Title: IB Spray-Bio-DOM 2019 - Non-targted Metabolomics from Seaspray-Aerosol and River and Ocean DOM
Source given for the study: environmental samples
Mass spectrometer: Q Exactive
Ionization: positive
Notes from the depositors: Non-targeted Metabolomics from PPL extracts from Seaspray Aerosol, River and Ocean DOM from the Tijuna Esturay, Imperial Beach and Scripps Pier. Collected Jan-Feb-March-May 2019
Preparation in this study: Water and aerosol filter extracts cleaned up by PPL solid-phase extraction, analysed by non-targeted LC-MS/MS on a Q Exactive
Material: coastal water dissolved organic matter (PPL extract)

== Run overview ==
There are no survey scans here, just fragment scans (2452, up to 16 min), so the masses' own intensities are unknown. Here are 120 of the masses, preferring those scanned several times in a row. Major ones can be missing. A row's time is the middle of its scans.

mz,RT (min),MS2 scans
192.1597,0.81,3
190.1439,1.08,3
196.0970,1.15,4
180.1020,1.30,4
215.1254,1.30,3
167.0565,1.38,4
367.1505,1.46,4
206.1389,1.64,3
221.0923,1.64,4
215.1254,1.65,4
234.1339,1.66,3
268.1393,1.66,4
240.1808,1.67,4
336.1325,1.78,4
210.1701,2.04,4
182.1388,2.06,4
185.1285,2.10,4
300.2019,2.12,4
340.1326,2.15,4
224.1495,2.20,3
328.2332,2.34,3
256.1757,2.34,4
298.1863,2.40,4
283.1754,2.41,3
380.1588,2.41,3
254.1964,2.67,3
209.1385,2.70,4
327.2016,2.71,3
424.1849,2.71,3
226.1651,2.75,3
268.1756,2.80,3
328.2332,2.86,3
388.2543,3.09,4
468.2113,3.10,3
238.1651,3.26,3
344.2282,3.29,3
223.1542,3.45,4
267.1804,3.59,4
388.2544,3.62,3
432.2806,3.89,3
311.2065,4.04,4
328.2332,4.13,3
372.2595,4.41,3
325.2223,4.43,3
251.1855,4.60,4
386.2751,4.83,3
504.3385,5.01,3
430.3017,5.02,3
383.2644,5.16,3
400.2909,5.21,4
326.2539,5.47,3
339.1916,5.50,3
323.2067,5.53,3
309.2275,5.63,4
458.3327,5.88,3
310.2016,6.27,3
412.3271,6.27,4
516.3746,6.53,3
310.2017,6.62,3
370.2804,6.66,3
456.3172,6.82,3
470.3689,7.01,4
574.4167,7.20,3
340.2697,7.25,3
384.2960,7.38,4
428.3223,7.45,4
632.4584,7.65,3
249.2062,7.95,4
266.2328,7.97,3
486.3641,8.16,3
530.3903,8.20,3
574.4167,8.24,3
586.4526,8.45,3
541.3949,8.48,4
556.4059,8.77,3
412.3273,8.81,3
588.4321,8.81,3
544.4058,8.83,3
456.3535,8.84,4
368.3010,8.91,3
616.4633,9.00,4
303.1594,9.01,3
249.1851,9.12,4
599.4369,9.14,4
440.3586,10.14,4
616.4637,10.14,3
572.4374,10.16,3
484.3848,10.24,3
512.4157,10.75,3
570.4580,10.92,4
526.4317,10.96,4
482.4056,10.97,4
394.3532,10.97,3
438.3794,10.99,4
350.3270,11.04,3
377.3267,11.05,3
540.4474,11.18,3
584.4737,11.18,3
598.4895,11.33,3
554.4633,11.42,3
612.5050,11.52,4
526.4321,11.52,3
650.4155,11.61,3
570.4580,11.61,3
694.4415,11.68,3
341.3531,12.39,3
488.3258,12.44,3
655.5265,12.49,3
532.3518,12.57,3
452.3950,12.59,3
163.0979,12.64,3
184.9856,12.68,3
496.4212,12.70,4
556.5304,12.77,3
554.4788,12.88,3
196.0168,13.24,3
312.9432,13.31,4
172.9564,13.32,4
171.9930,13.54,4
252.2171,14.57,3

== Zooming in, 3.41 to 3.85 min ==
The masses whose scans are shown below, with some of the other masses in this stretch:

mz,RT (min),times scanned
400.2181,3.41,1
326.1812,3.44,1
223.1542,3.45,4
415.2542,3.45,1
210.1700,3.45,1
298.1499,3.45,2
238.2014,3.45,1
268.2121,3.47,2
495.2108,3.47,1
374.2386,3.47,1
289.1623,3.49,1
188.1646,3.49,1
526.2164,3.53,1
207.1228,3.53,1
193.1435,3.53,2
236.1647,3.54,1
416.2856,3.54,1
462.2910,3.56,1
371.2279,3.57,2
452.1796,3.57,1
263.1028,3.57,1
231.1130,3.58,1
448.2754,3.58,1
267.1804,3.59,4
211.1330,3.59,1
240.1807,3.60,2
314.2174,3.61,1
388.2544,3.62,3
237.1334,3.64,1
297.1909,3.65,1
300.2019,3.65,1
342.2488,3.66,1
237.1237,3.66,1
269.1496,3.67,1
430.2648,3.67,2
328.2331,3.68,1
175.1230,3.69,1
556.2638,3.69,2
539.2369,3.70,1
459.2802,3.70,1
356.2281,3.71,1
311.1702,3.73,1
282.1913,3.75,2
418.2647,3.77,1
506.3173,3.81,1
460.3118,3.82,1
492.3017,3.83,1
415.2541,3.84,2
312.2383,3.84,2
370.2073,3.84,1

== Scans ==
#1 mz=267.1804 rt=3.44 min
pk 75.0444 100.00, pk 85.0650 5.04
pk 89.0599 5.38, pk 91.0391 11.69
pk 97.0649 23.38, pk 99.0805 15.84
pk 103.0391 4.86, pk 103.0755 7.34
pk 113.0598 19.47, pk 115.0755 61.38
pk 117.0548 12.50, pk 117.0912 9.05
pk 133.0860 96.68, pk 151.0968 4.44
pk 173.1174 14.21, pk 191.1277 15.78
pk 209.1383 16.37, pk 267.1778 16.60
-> C12H27O6+; most likely C12H26O6 as [M+H]+. No structure assigned.
Peak assignments: 75.0444 C3H7O2+; 85.0650 C5H9O+; 89.0599 C4H9O2+; 91.0391 C3H7O3+; 97.0649 C6H9O+; 99.0805 C6H11O+; 103.0391 C4H7O3+; 103.0755 C5H11O2+; 113.0598 C6H9O2+; 115.0755 C6H11O2+; 117.0548 C5H9O3+; 117.0912 C6H13O2+; 151.0968 C6H15O4+; 173.1174 C9H17O3+; 191.1277 C9H19O4+ (C3H8O2 lost); 209.1383 C9H21O5+ (C3H6O lost); 267.1778 precursor
Candidates for C12H26O6 [M+H]+, with the chance of each: 1-[2,3-bis(2-hydroxypropoxy)propoxy]propan-2-ol, CC(O)COCC(COCC(C)O)OCC(C)O (17%); CC(O)COCC(O)COCC(C)OCC(C)O (in silico) (7%); 3-[2,3-bis(3-hydroxypropoxy)propoxy]propan-1-ol, OCCCOCC(COCCCO)OCCCO (4%); 2-[2,3-bis(2-hydroxypropoxy)propoxy]propan-1-ol, CC(O)COCC(COC(C)CO)OCC(C)O (4%); none of these (68%)

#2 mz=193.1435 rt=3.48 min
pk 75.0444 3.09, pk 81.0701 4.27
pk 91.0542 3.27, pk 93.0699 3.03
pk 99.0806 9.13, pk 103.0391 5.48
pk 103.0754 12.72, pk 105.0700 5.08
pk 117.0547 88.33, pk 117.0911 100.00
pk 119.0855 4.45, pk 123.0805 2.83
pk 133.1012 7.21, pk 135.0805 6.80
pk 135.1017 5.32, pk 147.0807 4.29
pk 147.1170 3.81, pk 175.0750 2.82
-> C9H21O4+; most likely C9H20O4 as [M+H]+. No structure assigned.
Peak assignments: 81.0701 C6H9+; 99.0806 C6H11O+; 103.0391 C4H7O3+; 103.0754 C5H11O2+ (C4H10O2 lost); 105.0700 C8H9+; 117.0911 C6H13O2+ (C3H8O2 lost); 135.1017 C6H15O3+ (C3H6O lost)

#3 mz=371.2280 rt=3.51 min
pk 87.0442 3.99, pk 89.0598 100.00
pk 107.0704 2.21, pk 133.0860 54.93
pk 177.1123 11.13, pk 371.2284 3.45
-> Ion formula C16H35O9+; adduct and structure open. Class: Organooxygen compounds.
Peak assignments: 89.0598 C4H9O2+; 177.1123 C8H17O4+; 371.2284 precursor

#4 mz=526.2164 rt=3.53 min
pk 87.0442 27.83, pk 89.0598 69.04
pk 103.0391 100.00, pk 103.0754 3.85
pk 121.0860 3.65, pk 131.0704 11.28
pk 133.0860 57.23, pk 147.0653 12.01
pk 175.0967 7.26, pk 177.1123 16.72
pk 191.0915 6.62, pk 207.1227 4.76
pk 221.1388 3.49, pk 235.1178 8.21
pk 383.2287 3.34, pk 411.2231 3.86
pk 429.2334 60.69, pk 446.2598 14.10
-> Mass differences fit SO3 to 446.2598. Small ions: 147.0653 C6H11O4+, 131.0704 C6H11O3+, 103.0391 C4H7O3+, 89.0598 C4H9O2+, 87.0442 C4H7O2+. Commonly read as 89.0598 (polyethylene glycol unit), though other structures fit.

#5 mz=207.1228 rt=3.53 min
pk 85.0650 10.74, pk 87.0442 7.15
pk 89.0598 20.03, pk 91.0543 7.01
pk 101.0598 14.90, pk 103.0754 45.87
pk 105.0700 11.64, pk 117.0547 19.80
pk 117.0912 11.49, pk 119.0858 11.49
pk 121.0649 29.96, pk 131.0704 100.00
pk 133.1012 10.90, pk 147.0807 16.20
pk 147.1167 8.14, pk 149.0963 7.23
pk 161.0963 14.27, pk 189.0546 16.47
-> Tentative composition C9H19O5+.
Peak assignments: 85.0650 C5H9O+; 87.0442 C4H7O2+; 89.0598 C4H9O2+; 91.0543 C7H7+; 101.0598 C5H9O2+; 103.0754 C5H11O2+; 105.0700 C8H9+; 117.0547 C5H9O3+ (C4H10O2 lost); 117.0912 C6H13O2+ (C3H6O3 lost); 121.0649 C8H9O+; 131.0704 C6H11O3+ (C3H8O2 lost)
Candidates for C9H18O5 [M+H]+, with the chance of each: 2-(2-hydroxypropoxy)propyl 2-hydroxypropanoate, CC(O)COC(C)COC(=O)C(C)O (13%); CC(O)COCC(C)OC(=O)C(C)O (in silico) (5%); none of these (82%)

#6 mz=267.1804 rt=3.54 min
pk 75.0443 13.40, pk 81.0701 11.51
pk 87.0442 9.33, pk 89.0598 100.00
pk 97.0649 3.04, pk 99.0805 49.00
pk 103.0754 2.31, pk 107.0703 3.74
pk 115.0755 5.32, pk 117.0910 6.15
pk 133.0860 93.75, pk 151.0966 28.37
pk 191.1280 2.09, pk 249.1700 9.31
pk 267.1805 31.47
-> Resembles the [M+H]+ spectrum of Tetraethyleneglycol monobutyl ether (CCCCOCCOCCOCCOCCO, m/z 251.1853); the precursor differs by +O. (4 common, 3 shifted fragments) Likely C12H26O6, observed as [M+H]+. The formula is firmer than the structure.
Peak assignments: 75.0443 C3H7O2+; 87.0442 C4H7O2+; 89.0598 C4H9O2+; 99.0805 C6H11O+; 103.0754 C5H11O2+; 107.0703 C4H11O3+; 117.0910 C6H13O2+; 151.0966 C6H15O4+; 267.1805 precursor

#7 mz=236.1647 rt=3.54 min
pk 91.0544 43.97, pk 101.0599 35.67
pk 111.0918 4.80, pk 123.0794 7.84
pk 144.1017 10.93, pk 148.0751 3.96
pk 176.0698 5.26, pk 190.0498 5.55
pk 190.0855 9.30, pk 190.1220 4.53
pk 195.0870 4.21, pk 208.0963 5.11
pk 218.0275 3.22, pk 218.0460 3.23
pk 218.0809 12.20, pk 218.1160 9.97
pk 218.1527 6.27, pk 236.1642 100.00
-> C14H22NO2+; most likely C14H21NO2 as [M+H]+. No structure assigned. A better scan would help confirm this.
Peak assignments: 91.0544 C7H7+; 101.0599 C5H9O2+; 144.1017 C7H14NO2+ (C7H8 lost); 148.0751 C9H10NO+ (C5H12O lost); 190.1220 C12H16NO+ (C2H6O lost); 236.1642 precursor

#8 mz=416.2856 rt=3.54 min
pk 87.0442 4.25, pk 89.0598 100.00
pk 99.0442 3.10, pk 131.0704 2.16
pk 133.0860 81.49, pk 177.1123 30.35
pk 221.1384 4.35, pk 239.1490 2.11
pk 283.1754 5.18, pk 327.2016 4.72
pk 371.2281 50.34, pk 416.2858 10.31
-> C18H42NO9+; most likely C18H38O9 as [M+NH4]+. No structure assigned. Class: Organooxygen compounds.
Peak assignments: 87.0442 C4H7O2+; 89.0598 C4H9O2+; 177.1123 C8H17O4+; 221.1384 C10H21O5+; 283.1754 C12H27O7+; 327.2016 C14H31O8+ (C4H11NO lost); 371.2281 C16H35O9+ (C2H7N lost); 416.2858 precursor
Candidates for C18H38O9 [M+NH4]+, with the chance of each: 3,6,9,12,15,18,21,24-octaoxahexacosan-1-ol, CCOCCOCCOCCOCCOCCOCCOCCOCCO (41%); none of these (59%)

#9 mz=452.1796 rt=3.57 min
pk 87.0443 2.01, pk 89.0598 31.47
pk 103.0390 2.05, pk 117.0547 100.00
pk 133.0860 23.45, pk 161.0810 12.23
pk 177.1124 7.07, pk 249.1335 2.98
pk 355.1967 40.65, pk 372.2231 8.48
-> C15H34NO12S+; most likely C15H30O12S as [M+NH4]+. No structure assigned. Class: Organic sulfuric acids and derivatives.
Peak assignments: 89.0598 C4H9O2+; 117.0547 C5H9O3+; 161.0810 C7H13O4+; 177.1124 C8H17O4+; 355.1967 C15H31O9+ (H3NO3S lost); 372.2231 C15H34NO9+ (SO3 lost)
Candidates for C15H30O12S [M+NH4]+, with the chance of each: COC(=O)COCCOCCOCCOCCOCCOCCOS(=O)(=O)O (in silico) (16%); none of these (84%)

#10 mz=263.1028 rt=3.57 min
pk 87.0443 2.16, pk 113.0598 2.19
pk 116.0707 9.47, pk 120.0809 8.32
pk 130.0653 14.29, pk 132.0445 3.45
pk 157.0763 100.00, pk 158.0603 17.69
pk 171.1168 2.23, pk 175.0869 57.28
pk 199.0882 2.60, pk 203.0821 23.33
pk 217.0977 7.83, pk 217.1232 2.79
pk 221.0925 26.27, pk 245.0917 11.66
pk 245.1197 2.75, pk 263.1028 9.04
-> C13H15N2O4+; most likely C13H14N2O4 as [M+H]+. No structure assigned. Class: Indoles and derivatives.
Peak assignments: 116.0707 C5H10NO2+; 120.0809 C8H10N+; 130.0653 C9H8N+; 157.0763 C10H9N2+; 158.0603 C10H8NO+; 175.0869 C10H11N2O+ (C3H4O3 lost); 203.0821 C11H11N2O2+ (C2H4O2 lost); 217.0977 C12H13N2O2+ (CH2O2 lost); 221.0925 C11H13N2O3+ (C2H2O lost); 245.0917 C13H13N2O3+ (H2O lost); 263.1028 precursor
Candidates for C13H14N2O4 [M+H]+, with the chance of each: CC(=O)N1C(C(=O)O)CC2(O)c3ccccc3NC12 (40%); 2-acetamido-3-(2-oxo-1,3-dihydroindol-3-yl)propanoic acid, CC(=O)NC(CC1C(=O)Nc2ccccc21)C(=O)O (16%); none of these (44%)

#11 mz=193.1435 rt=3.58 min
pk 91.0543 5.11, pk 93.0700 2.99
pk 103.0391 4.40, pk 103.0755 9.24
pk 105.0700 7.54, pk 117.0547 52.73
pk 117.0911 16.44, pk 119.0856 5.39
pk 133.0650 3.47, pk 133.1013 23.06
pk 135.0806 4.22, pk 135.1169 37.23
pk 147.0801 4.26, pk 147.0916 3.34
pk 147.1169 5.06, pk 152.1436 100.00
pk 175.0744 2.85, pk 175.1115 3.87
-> Ion formula C9H21O4+; adduct and structure open. A better scan would help confirm this. Some main peaks are unassigned, so the spectrum may be mixed.

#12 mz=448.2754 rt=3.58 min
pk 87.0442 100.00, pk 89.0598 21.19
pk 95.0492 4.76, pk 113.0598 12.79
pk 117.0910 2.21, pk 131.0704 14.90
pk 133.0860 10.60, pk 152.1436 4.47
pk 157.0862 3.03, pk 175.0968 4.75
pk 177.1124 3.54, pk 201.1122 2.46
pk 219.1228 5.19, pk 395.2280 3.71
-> Tentative composition C18H42NO11+.
Peak assignments: 87.0442 C4H7O2+; 89.0598 C4H9O2+; 95.0492 C6H7O+; 113.0598 C6H9O2+; 131.0704 C6H11O3+; 152.1436 C10H18N+; 175.0968 C8H15O4+; 219.1228 C10H19O5+

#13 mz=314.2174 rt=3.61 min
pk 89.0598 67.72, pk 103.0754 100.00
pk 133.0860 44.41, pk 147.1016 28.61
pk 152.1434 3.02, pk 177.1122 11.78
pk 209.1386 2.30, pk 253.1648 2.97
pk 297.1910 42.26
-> Likely hexaethylene glycol monomethyl ether, COCCOCCOCCOCCOCCOCCO (C13H28O7, [M+NH4]+). Class: Organooxygen compounds.
Peak assignments: 89.0598 C4H9O2+; 103.0754 C5H11O2+ from *CCOCCOC; 147.1016 C7H15O3+ from *CCOCCOCCOC; 297.1910 C13H29O7+ (NH3 lost)
Candidates for C13H28O7 [M+NH4]+, with the chance of each: hexaethylene glycol monomethyl ether, COCCOCCOCCOCCOCCOCCO (80%); none of these (20%)

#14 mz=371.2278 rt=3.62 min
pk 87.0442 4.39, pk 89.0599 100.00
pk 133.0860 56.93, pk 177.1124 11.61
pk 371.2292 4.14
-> Ion formula C16H35O9+; adduct and structure open. Class: Organooxygen compounds. May be an in-source fragment.
Peak assignments: 87.0442 C4H7O2+; 89.0599 C4H9O2+; 177.1124 C8H17O4+; 371.2292 precursor

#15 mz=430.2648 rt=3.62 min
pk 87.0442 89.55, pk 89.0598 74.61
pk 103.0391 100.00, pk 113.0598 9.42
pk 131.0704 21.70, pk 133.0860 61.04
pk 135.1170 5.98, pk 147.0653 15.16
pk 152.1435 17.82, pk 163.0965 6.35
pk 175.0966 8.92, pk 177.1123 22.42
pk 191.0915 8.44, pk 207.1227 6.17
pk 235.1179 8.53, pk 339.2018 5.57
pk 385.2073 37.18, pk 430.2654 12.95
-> Tentatively CCOC(=O)COCCOCCOCCOCCOCCOCCOCCO (C18H36O10, [M+NH4]+). Class: Carboxylic acids and derivatives.
Peak assignments: 87.0442 C4H7O2+; 89.0598 C4H9O2+; 103.0391 C4H7O3+; 113.0598 C6H9O2+; 131.0704 C6H11O3+; 135.1170 C10H15+; 147.0653 C6H11O4+; 152.1435 C10H18N+; 163.0965 C7H15O4+; 175.0966 C8H15O4+; 177.1123 C8H17O4+; 191.0915 C8H15O5+; 207.1227 C9H19O5+; 235.1179 C10H19O6+; 339.2018 C15H31O8+ (C3H9NO2 lost); 385.2073 C16H33O10+ (C2H7N lost); 430.2654 precursor
Candidates for C18H36O10 [M+NH4]+, with the chance of each: CCOC(=O)COCCOCCOCCOCCOCCOCCOCCO (58%); COC(=O)CCOCCOCCOCCOCCOCCOCCOCCO (5%); none of these (37%)

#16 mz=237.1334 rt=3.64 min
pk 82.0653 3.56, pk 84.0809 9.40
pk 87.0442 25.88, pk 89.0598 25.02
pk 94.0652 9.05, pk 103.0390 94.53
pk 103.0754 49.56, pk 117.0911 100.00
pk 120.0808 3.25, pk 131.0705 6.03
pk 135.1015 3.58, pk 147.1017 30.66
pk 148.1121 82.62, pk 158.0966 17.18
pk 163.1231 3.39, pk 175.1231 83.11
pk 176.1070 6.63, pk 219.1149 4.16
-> C10H21O6+; most likely C10H20O6 as [M+H]+. No structure assigned.
Peak assignments: 87.0442 C4H7O2+; 89.0598 C4H9O2+; 103.0390 C4H7O3+; 103.0754 C5H11O2+; 117.0911 C6H13O2+; 131.0705 C6H11O3+; 147.1017 C7H15O3+ (C3H6O3 lost)

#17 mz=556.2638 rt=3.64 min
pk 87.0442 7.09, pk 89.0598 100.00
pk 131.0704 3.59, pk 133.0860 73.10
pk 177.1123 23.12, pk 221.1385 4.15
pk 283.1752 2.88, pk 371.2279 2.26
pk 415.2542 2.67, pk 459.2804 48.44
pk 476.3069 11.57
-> Tentatively O=S(=O)(O)OCCOCCOCCOCCOCCOCCOCCOCCOCCOCCO (C20H42O14S, [M+NH4]+). Class: Organic sulfuric acids and derivatives.
Peak assignments: 87.0442 C4H7O2+; 89.0598 C4H9O2+; 177.1123 C8H17O4+; 221.1385 C10H21O5+; 459.2804 C20H43O11+ (H3NO3S lost)
Candidates for C20H42O14S [M+NH4]+, with the chance of each: O=S(=O)(O)OCCOCCOCCOCCOCCOCCOCCOCCOCCOCCO (65%); none of these (35%)

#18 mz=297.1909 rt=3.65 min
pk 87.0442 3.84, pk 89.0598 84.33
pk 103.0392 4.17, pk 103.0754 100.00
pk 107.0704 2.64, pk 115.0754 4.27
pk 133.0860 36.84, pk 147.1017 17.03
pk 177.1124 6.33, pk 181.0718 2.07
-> Appears at about the same time as scan 13, and together they fit one molecule, C13H28O7, as [M+NH4]+ there and [M+H]+ here. Likely hexaethylene glycol monomethyl ether, COCCOCCOCCOCCOCCOCCO (C13H28O7, [M+H]+). Class: Organooxygen compounds.
Peak assignments: 89.0598 C4H9O2+; 103.0392 C4H7O3+; 103.0754 C5H11O2+ from *CCOCCOC; 115.0754 C6H11O2+; 147.1017 C7H15O3+ from *CCOCCOCCOC; 177.1124 C8H17O4+
Candidates for C13H28O7 [M+H]+, with the chance of each: hexaethylene glycol monomethyl ether, COCCOCCOCCOCCOCCOCCO (75%); none of these (25%)

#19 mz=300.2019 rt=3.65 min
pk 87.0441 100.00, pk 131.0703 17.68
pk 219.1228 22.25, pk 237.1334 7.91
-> [M+NH4]+ of C12H26O7; a weak lead is Hexaethylene glycol, OCCOCCOCCOCCOCCOCCO or something close to it.
Peak assignments: 87.0441 C4H7O2+; 131.0703 C6H11O3+; 219.1228 C10H19O5+; 237.1334 C10H21O6+
Candidates for C12H26O7 [M+NH4]+, with the chance of each: Hexaethylene glycol, OCCOCCOCCOCCOCCOCCO (47%); none of these (53%)

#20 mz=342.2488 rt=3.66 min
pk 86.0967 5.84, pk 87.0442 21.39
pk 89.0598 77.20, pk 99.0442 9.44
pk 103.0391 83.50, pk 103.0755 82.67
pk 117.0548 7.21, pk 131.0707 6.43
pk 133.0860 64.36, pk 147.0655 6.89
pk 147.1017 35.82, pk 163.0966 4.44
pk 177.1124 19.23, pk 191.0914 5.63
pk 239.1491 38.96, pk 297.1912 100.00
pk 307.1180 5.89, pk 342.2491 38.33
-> C15H36NO7+; most likely C15H32O7 as [M+NH4]+. No structure assigned. A better scan would help confirm this.
Peak assignments: 87.0442 C4H7O2+; 89.0598 C4H9O2+; 99.0442 C5H7O2+; 103.0391 C4H7O3+; 103.0755 C5H11O2+; 117.0548 C5H9O3+; 131.0707 C6H11O3+; 147.0655 C6H11O4+; 147.1017 C7H15O3+; 163.0966 C7H15O4+; 177.1124 C8H17O4+; 239.1491 C10H23O6+; 297.1912 C13H29O7+ (C2H7N lost); 342.2491 precursor

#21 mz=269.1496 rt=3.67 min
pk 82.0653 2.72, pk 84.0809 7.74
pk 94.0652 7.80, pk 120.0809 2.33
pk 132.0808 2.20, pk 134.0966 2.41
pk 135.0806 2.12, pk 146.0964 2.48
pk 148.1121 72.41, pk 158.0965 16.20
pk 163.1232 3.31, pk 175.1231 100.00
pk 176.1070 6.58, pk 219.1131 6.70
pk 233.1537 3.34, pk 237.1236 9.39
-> C13H21N2O4+; most likely C13H20N2O4 as [M+H]+. No structure assigned. Class: Carboxylic acids and derivatives.
Peak assignments: 84.0809 C5H10N+; 94.0652 C6H8N+; 148.1121 C10H14N+; 158.0965 C11H12N+; 175.1231 C11H15N2+ (C2H6O4 lost); 176.1070 C11H14NO+ (C2H7NO3 lost); 219.1131 C12H15N2O2+; 237.1236 C12H17N2O3+ (CH4O lost)
Candidates for C13H20N2O4 [M+H]+, with the chance of each: COCc1ccc(C=O)n1CCCCC(N)C(=O)O (in silico) (15%); COC(=O)C(N)CCCCn1c(C=O)ccc1CO (in silico) (5%); none of these (80%)

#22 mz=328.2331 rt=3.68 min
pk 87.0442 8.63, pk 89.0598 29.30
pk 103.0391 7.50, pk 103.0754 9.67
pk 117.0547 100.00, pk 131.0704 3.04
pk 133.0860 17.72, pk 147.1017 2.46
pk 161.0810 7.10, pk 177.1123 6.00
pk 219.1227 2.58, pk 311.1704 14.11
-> Tentative composition C14H34NO7+.
Peak assignments: 87.0442 C4H7O2+; 89.0598 C4H9O2+; 103.0391 C4H7O3+; 103.0754 C5H11O2+; 117.0547 C5H9O3+; 161.0810 C7H13O4+; 177.1123 C8H17O4+

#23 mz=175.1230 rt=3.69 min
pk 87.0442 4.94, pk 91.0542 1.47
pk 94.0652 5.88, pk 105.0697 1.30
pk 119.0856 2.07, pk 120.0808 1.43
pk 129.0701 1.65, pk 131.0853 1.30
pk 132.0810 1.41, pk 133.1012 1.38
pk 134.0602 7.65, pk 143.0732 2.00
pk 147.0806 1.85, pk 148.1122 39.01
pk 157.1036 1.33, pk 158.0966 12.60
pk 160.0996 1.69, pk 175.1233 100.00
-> Ion formula C11H15N2+; adduct and structure open. May be an in-source fragment.
Peak assignments: 94.0652 C6H8N+ (C5H7N lost); 119.0856 C9H11+ (C2H4N2 lost); 129.0701 C10H9+ (CH6N2 lost); 148.1122 C10H14N+ (HCN lost); 158.0966 C11H12N+ (NH3 lost); 175.1233 precursor

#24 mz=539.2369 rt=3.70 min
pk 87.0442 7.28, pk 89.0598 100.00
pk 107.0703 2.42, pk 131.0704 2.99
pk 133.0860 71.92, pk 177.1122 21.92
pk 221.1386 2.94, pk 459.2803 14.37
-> Appears at about the same time as scan 17, and together they fit one molecule, C20H42O14S, as [M+NH4]+ there and [M+H]+ here. Tentatively O=S(=O)(O)OCCOCCOCCOCCOCCOCCOCCOCCOCCOCCO (C20H42O14S, [M+H]+). Class: Organic sulfuric acids and derivatives.
Peak assignments: 87.0442 C4H7O2+; 89.0598 C4H9O2+; 177.1122 C8H17O4+; 459.2803 C20H43O11+ (SO3 lost)
Candidates for C20H42O14S [M+H]+, with the chance of each: O=S(=O)(O)OCCOCCOCCOCCOCCOCCOCCOCCOCCOCCO (63%); none of these (37%)

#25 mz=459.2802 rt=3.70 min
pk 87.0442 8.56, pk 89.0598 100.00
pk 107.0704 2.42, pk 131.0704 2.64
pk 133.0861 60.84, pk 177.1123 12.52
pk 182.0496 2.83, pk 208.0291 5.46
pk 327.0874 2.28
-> Likely decaethylene glycol, OCCOCCOCCOCCOCCOCCOCCOCCOCCOCCO (C20H42O11, [M+H]+). Class: Organooxygen compounds.
Peak assignments: 87.0442 C4H7O2+; 89.0598 C4H9O2+ from *CCOCCO; 177.1123 C8H17O4+ from *CCOCCOCCOCCO
Candidates for C20H42O11 [M+H]+, with the chance of each: decaethylene glycol, OCCOCCOCCOCCOCCOCCOCCOCCOCCOCCO (80%); none of these (20%)

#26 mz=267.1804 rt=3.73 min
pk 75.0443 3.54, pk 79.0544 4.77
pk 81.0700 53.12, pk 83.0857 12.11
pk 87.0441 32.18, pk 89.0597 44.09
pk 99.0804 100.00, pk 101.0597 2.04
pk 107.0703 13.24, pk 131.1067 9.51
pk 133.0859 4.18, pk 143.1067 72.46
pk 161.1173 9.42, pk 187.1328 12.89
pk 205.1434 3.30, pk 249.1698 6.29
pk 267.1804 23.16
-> Ion formula C12H27O6+; adduct and structure open. Class: Organooxygen compounds.
Peak assignments: 79.0544 C6H7+; 81.0700 C6H9+; 83.0857 C6H11+; 87.0441 C4H7O2+; 89.0597 C4H9O2+; 99.0804 C6H11O+; 107.0703 C4H11O3+; 131.1067 C7H15O2+; 143.1067 C8H15O2+; 161.1173 C8H17O3+; 187.1328 C10H19O3+; 249.1698 C12H25O5+ (H2O lost); 267.1804 precursor

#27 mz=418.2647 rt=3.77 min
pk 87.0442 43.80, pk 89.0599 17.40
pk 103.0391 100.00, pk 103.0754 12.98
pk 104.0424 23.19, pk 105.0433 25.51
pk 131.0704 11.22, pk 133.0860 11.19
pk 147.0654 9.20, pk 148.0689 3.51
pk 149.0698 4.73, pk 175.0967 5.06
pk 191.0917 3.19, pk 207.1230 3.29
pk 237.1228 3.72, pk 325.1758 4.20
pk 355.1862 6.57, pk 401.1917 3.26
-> C17H40NO10+; most likely C17H36O10 as [M+NH4]+. No structure assigned. A better scan would help confirm this.
Peak assignments: 87.0442 C4H7O2+; 89.0599 C4H9O2+; 103.0391 C4H7O3+; 103.0754 C5H11O2+; 131.0704 C6H11O3+; 147.0654 C6H11O4+; 175.0967 C8H15O4+

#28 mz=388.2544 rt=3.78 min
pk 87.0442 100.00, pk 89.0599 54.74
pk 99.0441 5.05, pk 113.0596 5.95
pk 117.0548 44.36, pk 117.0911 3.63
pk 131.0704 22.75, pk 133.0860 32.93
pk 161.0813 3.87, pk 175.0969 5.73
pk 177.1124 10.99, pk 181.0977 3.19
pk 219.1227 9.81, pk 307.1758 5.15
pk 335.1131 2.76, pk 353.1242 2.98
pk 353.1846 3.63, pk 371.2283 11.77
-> [M+NH4]+ of C16H34O9; a weak lead is COC(COCCOCCOCCOCCOCCOCCO)OC or something close to it. Class: Organooxygen compounds.
Peak assignments: 87.0442 C4H7O2+; 89.0599 C4H9O2+; 99.0441 C5H7O2+; 113.0596 C6H9O2+; 117.0548 C5H9O3+; 131.0704 C6H11O3+; 175.0969 C8H15O4+; 177.1124 C8H17O4+; 307.1758 C14H27O7+; 371.2283 C16H35O9+ (NH3 lost)

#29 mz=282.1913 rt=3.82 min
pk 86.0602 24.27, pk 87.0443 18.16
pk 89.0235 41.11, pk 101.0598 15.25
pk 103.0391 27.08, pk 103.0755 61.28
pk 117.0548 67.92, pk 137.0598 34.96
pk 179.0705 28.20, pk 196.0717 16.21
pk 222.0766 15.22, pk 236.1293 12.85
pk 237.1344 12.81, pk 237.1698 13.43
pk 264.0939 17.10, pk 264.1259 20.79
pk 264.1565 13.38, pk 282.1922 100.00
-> Ion formula C12H28NO6+; adduct and structure open.
Peak assignments: 87.0443 C4H7O2+; 89.0235 C3H5O3+; 101.0598 C5H9O2+; 103.0391 C4H7O3+; 103.0755 C5H11O2+; 117.0548 C5H9O3+; 137.0598 C8H9O2+; 237.1344 C10H21O6+ (C2H7N lost); 237.1698 C11H25O5+ (CH3NO lost); 282.1922 precursor

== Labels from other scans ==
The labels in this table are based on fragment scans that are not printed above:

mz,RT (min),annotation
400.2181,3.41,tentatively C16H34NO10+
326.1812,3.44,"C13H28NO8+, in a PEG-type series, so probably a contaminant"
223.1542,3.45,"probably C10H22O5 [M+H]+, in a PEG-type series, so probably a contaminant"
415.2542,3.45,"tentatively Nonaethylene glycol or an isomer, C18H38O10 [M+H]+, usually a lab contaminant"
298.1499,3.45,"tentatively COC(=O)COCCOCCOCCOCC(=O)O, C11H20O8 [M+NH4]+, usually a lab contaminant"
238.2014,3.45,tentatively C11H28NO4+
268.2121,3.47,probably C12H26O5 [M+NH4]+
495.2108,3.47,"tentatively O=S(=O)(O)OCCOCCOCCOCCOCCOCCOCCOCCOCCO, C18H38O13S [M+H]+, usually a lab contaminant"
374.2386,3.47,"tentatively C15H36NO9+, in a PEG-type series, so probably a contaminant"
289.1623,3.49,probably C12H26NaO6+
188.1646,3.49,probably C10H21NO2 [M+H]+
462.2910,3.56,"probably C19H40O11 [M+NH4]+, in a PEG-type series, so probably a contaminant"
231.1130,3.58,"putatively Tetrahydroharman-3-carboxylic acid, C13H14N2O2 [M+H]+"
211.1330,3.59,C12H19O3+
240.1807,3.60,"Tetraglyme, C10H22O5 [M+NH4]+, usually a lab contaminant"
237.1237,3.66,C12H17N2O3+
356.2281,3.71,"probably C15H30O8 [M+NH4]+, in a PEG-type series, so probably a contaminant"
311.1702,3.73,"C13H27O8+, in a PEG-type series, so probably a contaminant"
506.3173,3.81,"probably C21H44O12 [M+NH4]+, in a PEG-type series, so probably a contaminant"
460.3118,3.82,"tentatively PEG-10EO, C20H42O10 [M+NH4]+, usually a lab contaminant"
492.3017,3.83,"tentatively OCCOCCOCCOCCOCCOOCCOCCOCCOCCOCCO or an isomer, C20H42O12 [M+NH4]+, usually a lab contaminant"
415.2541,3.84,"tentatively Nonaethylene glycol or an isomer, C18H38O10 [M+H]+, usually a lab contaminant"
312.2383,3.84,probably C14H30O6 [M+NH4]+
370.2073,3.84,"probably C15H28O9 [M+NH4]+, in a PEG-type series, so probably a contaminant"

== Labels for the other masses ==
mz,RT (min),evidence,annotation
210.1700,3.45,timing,probably [M+NH4]+ of the molecule that gives 193.1435 (C9H20O4)
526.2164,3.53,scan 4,not assigned
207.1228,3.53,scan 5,tentatively C9H19O5+
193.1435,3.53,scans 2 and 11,probably C9H20O4 [M+H]+
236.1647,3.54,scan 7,probably C14H21NO2 [M+H]+
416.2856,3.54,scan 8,"probably C18H38O9 [M+NH4]+, in a PEG-type series, so probably a contaminant"
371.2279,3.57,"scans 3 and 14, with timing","probably [M+H]+ of the molecule that gives 388.2544 (tentatively COC(COCCOCCOCCOCCOCCOCCO)OC or an isomer), usually a lab contaminant"
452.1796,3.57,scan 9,probably C15H30O12S [M+NH4]+
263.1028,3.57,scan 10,probably C13H14N2O4 [M+H]+
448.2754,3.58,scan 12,"tentatively C18H42NO11+, in a PEG-type series, so probably a contaminant"
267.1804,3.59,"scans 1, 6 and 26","probably C12H26O6 [M+H]+, in a PEG-type series, so probably a contaminant"
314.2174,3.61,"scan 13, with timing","probably [M+NH4]+ of the molecule that gives 297.1909 (likely hexaethylene glycol monomethyl ether), usually a lab contaminant"
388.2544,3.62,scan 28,"tentatively COC(COCCOCCOCCOCCOCCOCCO)OC or an isomer, C16H34O9 [M+NH4]+, usually a lab contaminant"
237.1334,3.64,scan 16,probably C10H20O6 [M+H]+
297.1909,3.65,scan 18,"likely hexaethylene glycol monomethyl ether, C13H28O7 [M+H]+, usually a lab contaminant"
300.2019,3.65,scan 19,"tentatively Hexaethylene glycol or an isomer, C12H26O7 [M+NH4]+, usually a lab contaminant"
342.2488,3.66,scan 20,probably C15H32O7 [M+NH4]+
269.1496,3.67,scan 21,probably C13H20N2O4 [M+H]+
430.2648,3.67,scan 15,"tentatively CCOC(=O)COCCOCCOCCOCCOCCOCCOCCO, C18H36O10 [M+NH4]+, usually a lab contaminant"
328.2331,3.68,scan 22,"tentatively C14H34NO7+, in a PEG-type series, so probably a contaminant"
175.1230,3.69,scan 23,C11H15N2+
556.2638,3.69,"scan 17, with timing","probably [M+NH4]+ of the molecule that gives 539.2369 (tentatively O=S(=O)(O)OCCOCCOCCOCCOCCOCCOCCOCCOCCOCCO), usually a lab contaminant"
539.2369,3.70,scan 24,"tentatively O=S(=O)(O)OCCOCCOCCOCCOCCOCCOCCOCCOCCOCCO, C20H42O14S [M+H]+, usually a lab contaminant"
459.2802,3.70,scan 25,"likely decaethylene glycol, C20H42O11 [M+H]+, usually a lab contaminant"
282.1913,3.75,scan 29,C12H28NO6+
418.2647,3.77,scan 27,"probably C17H36O10 [M+NH4]+, in a PEG-type series, so probably a contaminant"

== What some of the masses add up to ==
- At 3.53 min, 2 masses probably come from one molecule, C9H20O4: 193.1435 [M+H]+ and 210.1700 [M+NH4]+.
- At 3.62 min, 2 masses probably come from one molecule, tentatively COC(COCCOCCOCCOCCOCCOCCO)OC or an isomer (C16H34O9), usually a lab contaminant: 388.2544 [M+NH4]+ and 371.2279 [M+H]+.
- At 3.65 min, 2 masses probably come from one molecule, likely hexaethylene glycol monomethyl ether (C13H28O7), usually a lab contaminant: 297.1909 [M+H]+ and 314.2174 [M+NH4]+.
- At 3.70 min, 2 masses probably come from one molecule, tentatively O=S(=O)(O)OCCOCCOCCOCCOCCOCCOCCOCCOCCOCCO (C20H42O14S), usually a lab contaminant: 539.2369 [M+H]+ and 556.2638 [M+NH4]+.